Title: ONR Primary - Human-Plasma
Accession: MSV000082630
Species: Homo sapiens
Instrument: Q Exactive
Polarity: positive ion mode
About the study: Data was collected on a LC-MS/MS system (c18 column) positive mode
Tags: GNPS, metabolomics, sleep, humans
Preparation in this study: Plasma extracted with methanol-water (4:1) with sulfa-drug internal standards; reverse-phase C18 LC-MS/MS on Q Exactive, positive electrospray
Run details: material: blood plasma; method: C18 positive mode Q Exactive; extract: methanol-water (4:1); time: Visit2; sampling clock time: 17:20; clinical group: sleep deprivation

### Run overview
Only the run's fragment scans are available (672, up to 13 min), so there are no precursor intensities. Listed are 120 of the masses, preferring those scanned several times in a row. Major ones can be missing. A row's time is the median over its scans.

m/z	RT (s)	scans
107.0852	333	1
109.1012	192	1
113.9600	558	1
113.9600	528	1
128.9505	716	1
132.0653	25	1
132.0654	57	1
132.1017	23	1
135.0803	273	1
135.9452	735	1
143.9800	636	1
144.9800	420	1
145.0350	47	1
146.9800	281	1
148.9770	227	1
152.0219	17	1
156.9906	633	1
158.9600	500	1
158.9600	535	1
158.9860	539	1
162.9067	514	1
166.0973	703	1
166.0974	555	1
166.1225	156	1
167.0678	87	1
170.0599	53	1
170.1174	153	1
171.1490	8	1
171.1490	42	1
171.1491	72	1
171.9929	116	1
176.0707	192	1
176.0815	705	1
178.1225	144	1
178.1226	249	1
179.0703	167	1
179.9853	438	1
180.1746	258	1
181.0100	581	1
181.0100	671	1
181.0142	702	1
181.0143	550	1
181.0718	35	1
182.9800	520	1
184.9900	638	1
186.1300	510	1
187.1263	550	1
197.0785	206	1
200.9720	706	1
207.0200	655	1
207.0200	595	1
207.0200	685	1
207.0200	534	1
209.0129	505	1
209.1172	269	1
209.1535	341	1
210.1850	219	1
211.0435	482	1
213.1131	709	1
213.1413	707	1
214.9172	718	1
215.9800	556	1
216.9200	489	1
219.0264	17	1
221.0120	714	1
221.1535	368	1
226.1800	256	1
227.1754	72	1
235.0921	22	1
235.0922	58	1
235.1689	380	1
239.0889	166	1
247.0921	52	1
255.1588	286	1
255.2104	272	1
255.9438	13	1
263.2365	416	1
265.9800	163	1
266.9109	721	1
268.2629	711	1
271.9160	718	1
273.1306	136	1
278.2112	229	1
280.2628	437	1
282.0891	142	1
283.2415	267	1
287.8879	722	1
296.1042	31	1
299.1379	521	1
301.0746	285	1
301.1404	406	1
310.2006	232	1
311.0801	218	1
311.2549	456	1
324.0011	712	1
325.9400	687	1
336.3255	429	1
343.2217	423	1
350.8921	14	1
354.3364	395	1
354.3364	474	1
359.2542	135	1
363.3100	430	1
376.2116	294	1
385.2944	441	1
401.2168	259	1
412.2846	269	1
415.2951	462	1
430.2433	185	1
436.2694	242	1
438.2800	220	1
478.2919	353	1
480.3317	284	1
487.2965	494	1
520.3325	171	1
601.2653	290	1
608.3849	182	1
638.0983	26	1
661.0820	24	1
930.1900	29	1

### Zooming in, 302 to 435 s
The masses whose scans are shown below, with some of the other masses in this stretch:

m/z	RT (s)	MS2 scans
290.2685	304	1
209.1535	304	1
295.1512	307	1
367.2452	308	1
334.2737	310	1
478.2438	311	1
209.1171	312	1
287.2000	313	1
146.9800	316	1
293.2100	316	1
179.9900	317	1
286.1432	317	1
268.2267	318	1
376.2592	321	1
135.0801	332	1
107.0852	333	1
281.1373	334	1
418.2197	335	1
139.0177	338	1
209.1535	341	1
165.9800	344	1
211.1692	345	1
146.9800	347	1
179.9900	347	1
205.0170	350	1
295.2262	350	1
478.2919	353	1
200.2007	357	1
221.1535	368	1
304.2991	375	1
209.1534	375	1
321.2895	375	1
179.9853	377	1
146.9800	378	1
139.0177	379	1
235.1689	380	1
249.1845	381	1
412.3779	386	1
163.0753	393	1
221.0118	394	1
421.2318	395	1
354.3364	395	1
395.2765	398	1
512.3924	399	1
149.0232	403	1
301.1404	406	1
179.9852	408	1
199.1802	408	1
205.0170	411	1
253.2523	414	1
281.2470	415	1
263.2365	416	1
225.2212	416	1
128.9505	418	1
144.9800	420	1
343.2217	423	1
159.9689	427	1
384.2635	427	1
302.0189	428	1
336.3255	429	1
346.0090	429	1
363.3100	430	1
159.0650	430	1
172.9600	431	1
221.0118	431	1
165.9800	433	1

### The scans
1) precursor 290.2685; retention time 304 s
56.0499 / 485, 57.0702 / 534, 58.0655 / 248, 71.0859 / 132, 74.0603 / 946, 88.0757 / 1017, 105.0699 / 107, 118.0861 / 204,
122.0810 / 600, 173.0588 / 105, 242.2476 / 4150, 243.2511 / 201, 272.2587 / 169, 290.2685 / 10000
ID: C16H36NO3+; most likely C16H35NO3 as [M+H]+. No structure assigned. Class: Organonitrogen compounds.
Candidates for C16H35NO3 [M+H]+, with the chance of each: 0.49 N,N-bis(2-hydroxyethyl)dodecan-1-amine oxide, CCCCCCCCCCCC[N+]([O-])(CCO)CCO | 0.51 not listed

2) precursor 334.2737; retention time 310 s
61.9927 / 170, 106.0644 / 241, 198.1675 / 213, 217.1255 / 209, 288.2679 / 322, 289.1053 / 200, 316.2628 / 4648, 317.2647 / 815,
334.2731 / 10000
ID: Ion formula C21H36NO2+; adduct and structure open.

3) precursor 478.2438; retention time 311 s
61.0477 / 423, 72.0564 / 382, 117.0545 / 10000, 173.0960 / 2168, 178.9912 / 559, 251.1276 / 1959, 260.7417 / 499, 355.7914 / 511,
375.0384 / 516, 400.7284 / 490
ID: C25H36NO8+; most likely C25H32O8 as [M+NH4]+. No structure assigned.
Candidates for C25H32O8 [M+NH4]+, with the chance of each: 0.48 CC(=O)OCC(O)COc1ccc(C(C)(C)c2ccc(OCC(O)COC(C)=O)cc2)cc1 | 0.11 CC(=O)OCC(O)COc1ccc(C(C)(C)c2ccc(OCC(CO)OC(C)=O)cc2)cc1 | 0.41 not listed

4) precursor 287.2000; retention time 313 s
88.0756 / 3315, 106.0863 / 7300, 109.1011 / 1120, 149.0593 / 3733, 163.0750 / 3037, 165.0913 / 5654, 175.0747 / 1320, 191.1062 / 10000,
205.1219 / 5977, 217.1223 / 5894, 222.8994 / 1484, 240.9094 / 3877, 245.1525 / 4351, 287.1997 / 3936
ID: Assigned product ions: 217.1223 C14H17O2+, 205.1219 C13H17O2+, 191.1062 C12H15O2+, 165.0913 C10H13O2+. Ion formula C19H27O2+; adduct and structure open.

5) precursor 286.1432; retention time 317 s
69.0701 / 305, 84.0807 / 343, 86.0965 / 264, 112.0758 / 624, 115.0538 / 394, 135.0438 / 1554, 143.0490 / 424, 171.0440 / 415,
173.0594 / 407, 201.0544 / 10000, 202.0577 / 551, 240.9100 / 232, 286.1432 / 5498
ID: C17H19NO3, seen as [M+H]+. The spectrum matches Piperine, O=C(C=CC=Cc1ccc2c(c1)OCO2)N1CCCCC1 (MSI level 2).

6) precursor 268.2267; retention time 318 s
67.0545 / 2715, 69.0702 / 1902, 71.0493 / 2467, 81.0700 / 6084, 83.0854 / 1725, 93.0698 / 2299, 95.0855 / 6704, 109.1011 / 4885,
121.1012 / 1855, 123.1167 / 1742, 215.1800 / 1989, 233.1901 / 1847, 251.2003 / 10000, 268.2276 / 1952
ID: Ion formula C16H30NO2+; adduct and structure open.

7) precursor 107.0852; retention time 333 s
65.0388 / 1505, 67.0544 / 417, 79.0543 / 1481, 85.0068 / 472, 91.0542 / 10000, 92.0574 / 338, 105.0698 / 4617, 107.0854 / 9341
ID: Fragments: 91.0542 C7H7+, 65.0388 C5H5+. Ion formula C8H11+; adduct and structure open.

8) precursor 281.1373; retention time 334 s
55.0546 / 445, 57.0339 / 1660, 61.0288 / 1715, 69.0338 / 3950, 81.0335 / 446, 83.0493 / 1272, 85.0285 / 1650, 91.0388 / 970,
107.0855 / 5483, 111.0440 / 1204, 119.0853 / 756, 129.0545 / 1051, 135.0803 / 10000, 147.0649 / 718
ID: Ion formula C15H21O5+; adduct and structure open.
Candidates for C15H22O6 [M+H-H2O]+, with the chance of each: 0.27 Cc1ccc(C2OC(CO)C(O)C(C(O)CO)O2)cc1C | 0.09 Cc1ccc(C2OCC(O)C(C(O)C(O)CO)O2)cc1C | 0.07 Cc1ccc(C2OCC(O)C(C(O)C(O)CO)O2)c(C)c1 | 0.57 not listed

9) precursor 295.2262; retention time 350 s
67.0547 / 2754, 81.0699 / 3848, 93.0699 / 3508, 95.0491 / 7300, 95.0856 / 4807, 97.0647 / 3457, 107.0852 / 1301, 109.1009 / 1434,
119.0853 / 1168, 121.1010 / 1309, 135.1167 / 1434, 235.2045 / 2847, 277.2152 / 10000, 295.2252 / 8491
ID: Assigned ions: 277.2152 C18H29O2+, 95.0491 C6H7O+. Ion formula C18H31O3+; adduct and structure open.

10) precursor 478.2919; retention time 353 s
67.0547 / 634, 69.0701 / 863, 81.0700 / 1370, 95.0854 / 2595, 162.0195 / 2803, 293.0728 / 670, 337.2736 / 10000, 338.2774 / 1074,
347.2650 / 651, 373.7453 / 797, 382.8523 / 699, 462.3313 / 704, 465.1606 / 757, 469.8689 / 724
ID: Fragments: 337.2736 C21H37O3+, 95.0854 C7H11+, 81.0700 C6H9+. [M+H]+ of LPE 18:2, C23H44NO7P (rule-based lipid annotation).

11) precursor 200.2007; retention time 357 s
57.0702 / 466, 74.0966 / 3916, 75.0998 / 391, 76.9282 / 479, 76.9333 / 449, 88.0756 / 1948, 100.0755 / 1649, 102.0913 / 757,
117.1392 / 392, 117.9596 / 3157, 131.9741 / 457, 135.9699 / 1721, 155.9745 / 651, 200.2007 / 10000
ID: C12H26NO+; most likely C12H25NO as [M+H]+. No structure assigned.
Candidates for C12H25NO [M+H]+, with the chance of each: 0.09 N,N-diethyloctanamide, CCCCCCCC(=O)N(CC)CC | 0.07 Dodecanamide, CCCCCCCCCCCC(N)=O | 0.84 not listed

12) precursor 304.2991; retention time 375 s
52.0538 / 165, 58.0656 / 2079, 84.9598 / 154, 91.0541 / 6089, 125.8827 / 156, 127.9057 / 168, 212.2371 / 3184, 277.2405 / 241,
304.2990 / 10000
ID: Benzododecinium, CCCCCCCCCCCC[N+](C)(C)Cc1ccccc1 or a close isomer (C21H38N, [M]+).

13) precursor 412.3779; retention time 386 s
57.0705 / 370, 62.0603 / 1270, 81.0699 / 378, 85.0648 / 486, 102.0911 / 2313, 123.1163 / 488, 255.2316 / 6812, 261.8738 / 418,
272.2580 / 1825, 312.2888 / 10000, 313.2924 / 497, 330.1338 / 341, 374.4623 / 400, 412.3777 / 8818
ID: Fragment formulas: 312.2888 C19H38NO2+, 272.2580 C16H34NO2+, 255.2316 C16H31O2+, 123.1163 C9H15+, 102.0911 C5H12NO+, 62.0603 C2H8NO+. C25H50NO3+; most likely C25H49NO3 as [M+H]+. No structure assigned.
Candidates for C25H49NO3 [M+H]+, with the chance of each: 0.18 CCCCCCCCCCCCCC(=O)OCCN1C(C)(C)CC(O)CC1(C)C (in silico) | 0.82 not listed

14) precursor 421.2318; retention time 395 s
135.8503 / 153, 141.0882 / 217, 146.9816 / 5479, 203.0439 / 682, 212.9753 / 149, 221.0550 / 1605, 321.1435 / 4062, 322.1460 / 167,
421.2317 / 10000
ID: Assigned ions: 321.1435 C12H27NaO6P+, 146.9816 C2H5NaO4P+. C18H39NaO7P+; most likely C18H39O7P as [M+Na]+. No structure assigned.
Candidates for C18H39O7P [M+Na]+, with the chance of each: 0.17 Tri(butoxyethyl)phosphate, CCCCOCCOP(=O)(OCCOCCCC)OCCOCCCC | 0.83 not listed

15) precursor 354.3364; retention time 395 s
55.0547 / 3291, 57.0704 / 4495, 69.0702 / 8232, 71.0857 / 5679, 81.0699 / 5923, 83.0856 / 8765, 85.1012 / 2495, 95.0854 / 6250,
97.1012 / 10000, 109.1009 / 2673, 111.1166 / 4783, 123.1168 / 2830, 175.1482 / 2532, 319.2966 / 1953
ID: Ion formula C22H44NO2+; adduct and structure open.

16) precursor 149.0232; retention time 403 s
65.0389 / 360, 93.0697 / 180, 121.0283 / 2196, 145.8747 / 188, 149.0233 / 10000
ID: Ion formula C8H5O3+; adduct and structure open.

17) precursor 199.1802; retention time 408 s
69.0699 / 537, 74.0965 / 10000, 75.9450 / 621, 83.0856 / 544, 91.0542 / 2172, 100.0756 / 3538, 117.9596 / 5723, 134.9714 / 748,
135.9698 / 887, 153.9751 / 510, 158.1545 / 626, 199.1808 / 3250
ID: Assigned ions: 158.1545 C9H20NO+, 100.0756 C5H10NO+, 91.0542 C7H7+, 83.0856 C6H11+, 74.0965 C4H12N+, 69.0699 C5H9+. C11H23N2O+; most likely C11H22N2O as [M+H]+. No structure assigned.
Candidates for C11H22N2O [M+H]+, with the chance of each: 0.38 3-cyclohexyl-1,1-diethylurea, CCN(CC)C(=O)NC1CCCCC1 | 0.62 not listed

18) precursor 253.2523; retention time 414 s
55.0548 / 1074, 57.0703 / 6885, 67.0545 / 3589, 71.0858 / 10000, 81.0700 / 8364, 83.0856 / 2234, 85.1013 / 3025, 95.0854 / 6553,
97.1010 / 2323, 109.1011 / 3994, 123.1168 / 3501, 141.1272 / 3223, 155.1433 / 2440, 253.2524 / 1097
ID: Ion formula C17H33O+; adduct and structure open. Class: Fatty Acyls.

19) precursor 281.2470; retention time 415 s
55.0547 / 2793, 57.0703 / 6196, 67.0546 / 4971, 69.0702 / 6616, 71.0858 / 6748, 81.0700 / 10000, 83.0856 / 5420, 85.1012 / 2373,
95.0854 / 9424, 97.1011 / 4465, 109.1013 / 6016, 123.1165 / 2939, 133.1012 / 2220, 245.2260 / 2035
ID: Peaks explained: 95.0854 C7H11+, 81.0700 C6H9+, 71.0858 C5H11+, 69.0702 C5H9+. Ion formula C18H33O2+; adduct and structure open. Class: Fatty Acyls.

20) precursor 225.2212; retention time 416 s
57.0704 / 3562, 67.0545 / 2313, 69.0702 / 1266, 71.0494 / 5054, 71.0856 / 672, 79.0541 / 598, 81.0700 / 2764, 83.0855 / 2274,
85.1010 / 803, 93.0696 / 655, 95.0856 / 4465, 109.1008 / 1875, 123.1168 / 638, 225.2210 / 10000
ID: Ion formula C15H29O+; adduct and structure open.

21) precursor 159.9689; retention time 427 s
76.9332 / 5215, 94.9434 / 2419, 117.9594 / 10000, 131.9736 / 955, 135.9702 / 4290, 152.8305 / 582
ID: Reads as inorganic or metal-containing ion.

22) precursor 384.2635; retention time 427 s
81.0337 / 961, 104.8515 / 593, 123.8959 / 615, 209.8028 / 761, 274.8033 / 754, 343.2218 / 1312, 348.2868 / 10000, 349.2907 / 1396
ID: Precursor loses HCl to 348.2868. By mass alone: 81.0337 C5H5O+. No formula scored well. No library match.

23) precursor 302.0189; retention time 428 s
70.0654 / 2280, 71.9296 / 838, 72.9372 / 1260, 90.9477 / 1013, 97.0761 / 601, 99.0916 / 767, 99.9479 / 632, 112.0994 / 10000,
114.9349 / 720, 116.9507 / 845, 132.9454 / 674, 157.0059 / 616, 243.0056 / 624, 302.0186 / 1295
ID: By mass alone: 99.0916 C5H11N2+, 97.0761 C5H9N2+, 70.0654 C4H8N+. No formula scored well. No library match.

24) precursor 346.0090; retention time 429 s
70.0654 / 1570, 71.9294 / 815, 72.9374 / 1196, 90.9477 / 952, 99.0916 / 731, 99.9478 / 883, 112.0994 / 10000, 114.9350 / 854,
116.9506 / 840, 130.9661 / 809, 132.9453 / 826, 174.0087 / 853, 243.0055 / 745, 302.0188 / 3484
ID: Probably not a sample metabolite as such: iron adduct ion, FeC10H14N2O8+.

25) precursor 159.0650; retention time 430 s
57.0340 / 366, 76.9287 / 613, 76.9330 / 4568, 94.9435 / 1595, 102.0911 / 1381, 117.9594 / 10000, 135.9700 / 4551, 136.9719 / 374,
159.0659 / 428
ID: Reads as inorganic or metal-containing ion.

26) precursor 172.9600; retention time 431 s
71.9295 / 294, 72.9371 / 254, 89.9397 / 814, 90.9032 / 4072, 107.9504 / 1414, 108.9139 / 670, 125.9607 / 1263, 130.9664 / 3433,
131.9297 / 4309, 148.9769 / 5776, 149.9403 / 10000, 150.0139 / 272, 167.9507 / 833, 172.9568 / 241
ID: Reads as inorganic or metal-containing ion.

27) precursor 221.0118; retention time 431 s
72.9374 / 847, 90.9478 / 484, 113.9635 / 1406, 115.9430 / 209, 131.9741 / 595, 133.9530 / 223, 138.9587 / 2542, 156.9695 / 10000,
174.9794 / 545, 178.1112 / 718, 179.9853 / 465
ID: Reads as inorganic or metal-containing ion.

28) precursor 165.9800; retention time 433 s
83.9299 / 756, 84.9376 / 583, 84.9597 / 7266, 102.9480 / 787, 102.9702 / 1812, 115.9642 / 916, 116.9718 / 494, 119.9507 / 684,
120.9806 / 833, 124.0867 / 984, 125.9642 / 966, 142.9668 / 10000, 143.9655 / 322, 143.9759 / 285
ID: Reads as inorganic or metal-containing ion.

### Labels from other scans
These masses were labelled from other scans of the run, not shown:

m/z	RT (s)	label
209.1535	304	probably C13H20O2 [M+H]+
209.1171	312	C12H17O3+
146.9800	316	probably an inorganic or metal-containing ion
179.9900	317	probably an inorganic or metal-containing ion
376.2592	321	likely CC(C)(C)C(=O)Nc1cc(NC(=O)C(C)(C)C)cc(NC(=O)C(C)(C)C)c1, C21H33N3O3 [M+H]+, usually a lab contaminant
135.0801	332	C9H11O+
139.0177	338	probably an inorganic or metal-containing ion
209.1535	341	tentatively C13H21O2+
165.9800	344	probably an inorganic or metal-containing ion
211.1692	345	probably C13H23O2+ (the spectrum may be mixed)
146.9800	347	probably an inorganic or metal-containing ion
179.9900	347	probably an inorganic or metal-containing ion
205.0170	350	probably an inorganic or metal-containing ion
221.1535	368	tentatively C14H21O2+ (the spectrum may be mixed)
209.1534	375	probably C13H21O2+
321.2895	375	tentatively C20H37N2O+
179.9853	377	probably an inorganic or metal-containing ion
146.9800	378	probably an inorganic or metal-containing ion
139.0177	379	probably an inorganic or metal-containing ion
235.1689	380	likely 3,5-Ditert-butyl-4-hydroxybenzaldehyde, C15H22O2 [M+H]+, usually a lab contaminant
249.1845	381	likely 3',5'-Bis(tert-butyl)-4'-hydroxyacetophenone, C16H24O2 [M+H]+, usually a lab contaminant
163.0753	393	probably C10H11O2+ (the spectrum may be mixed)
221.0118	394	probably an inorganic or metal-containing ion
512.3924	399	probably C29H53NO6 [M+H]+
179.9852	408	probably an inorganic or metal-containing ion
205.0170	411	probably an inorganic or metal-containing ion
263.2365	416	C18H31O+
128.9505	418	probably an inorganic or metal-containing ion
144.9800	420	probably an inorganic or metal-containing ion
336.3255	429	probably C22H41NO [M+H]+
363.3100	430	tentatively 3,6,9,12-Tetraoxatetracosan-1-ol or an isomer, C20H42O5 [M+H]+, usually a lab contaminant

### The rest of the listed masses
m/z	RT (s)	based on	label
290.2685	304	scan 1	probably C16H35NO3 [M+H]+
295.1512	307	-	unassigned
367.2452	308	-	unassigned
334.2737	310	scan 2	C21H36NO2+
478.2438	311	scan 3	probably C25H32O8 [M+NH4]+
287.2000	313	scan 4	C19H27O2+
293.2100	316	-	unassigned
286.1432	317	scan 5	putatively Piperine, C17H19NO3 [M+H]+
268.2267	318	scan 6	C16H30NO2+
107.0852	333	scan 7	C8H11+
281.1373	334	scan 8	C15H21O5+
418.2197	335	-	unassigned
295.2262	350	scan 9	C18H31O3+
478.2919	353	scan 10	LPE 18:2, C23H44NO7P [M+H]+
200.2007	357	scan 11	probably C12H25NO [M+H]+
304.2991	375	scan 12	Benzododecinium or an isomer, C21H38N [M]+, usually a lab contaminant
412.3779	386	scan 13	probably C25H49NO3 [M+H]+
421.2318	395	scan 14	probably C18H39O7P [M+Na]+
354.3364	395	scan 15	C22H44NO2+
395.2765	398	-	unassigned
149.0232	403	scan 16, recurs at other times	C8H5O3+ (perhaps background, or a peak's tail)
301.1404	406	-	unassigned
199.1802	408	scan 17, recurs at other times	probably C11H22N2O [M+H]+ (perhaps background, or a peak's tail)
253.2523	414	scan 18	C17H33O+
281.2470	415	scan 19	C18H33O2+
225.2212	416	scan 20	C15H29O+
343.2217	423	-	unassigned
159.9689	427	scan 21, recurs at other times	probably an inorganic or metal-containing ion (perhaps background, or a peak's tail)
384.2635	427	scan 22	unassigned
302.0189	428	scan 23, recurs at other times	unassigned (perhaps background, or a peak's tail)
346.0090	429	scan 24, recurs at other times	probably an iron adduct ion (perhaps background, or a peak's tail)
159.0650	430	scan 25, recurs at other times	probably an inorganic or metal-containing ion (perhaps background, or a peak's tail)
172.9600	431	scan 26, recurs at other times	probably an inorganic or metal-containing ion (perhaps background, or a peak's tail)
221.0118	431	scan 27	probably an inorganic or metal-containing ion
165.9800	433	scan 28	probably an inorganic or metal-containing ion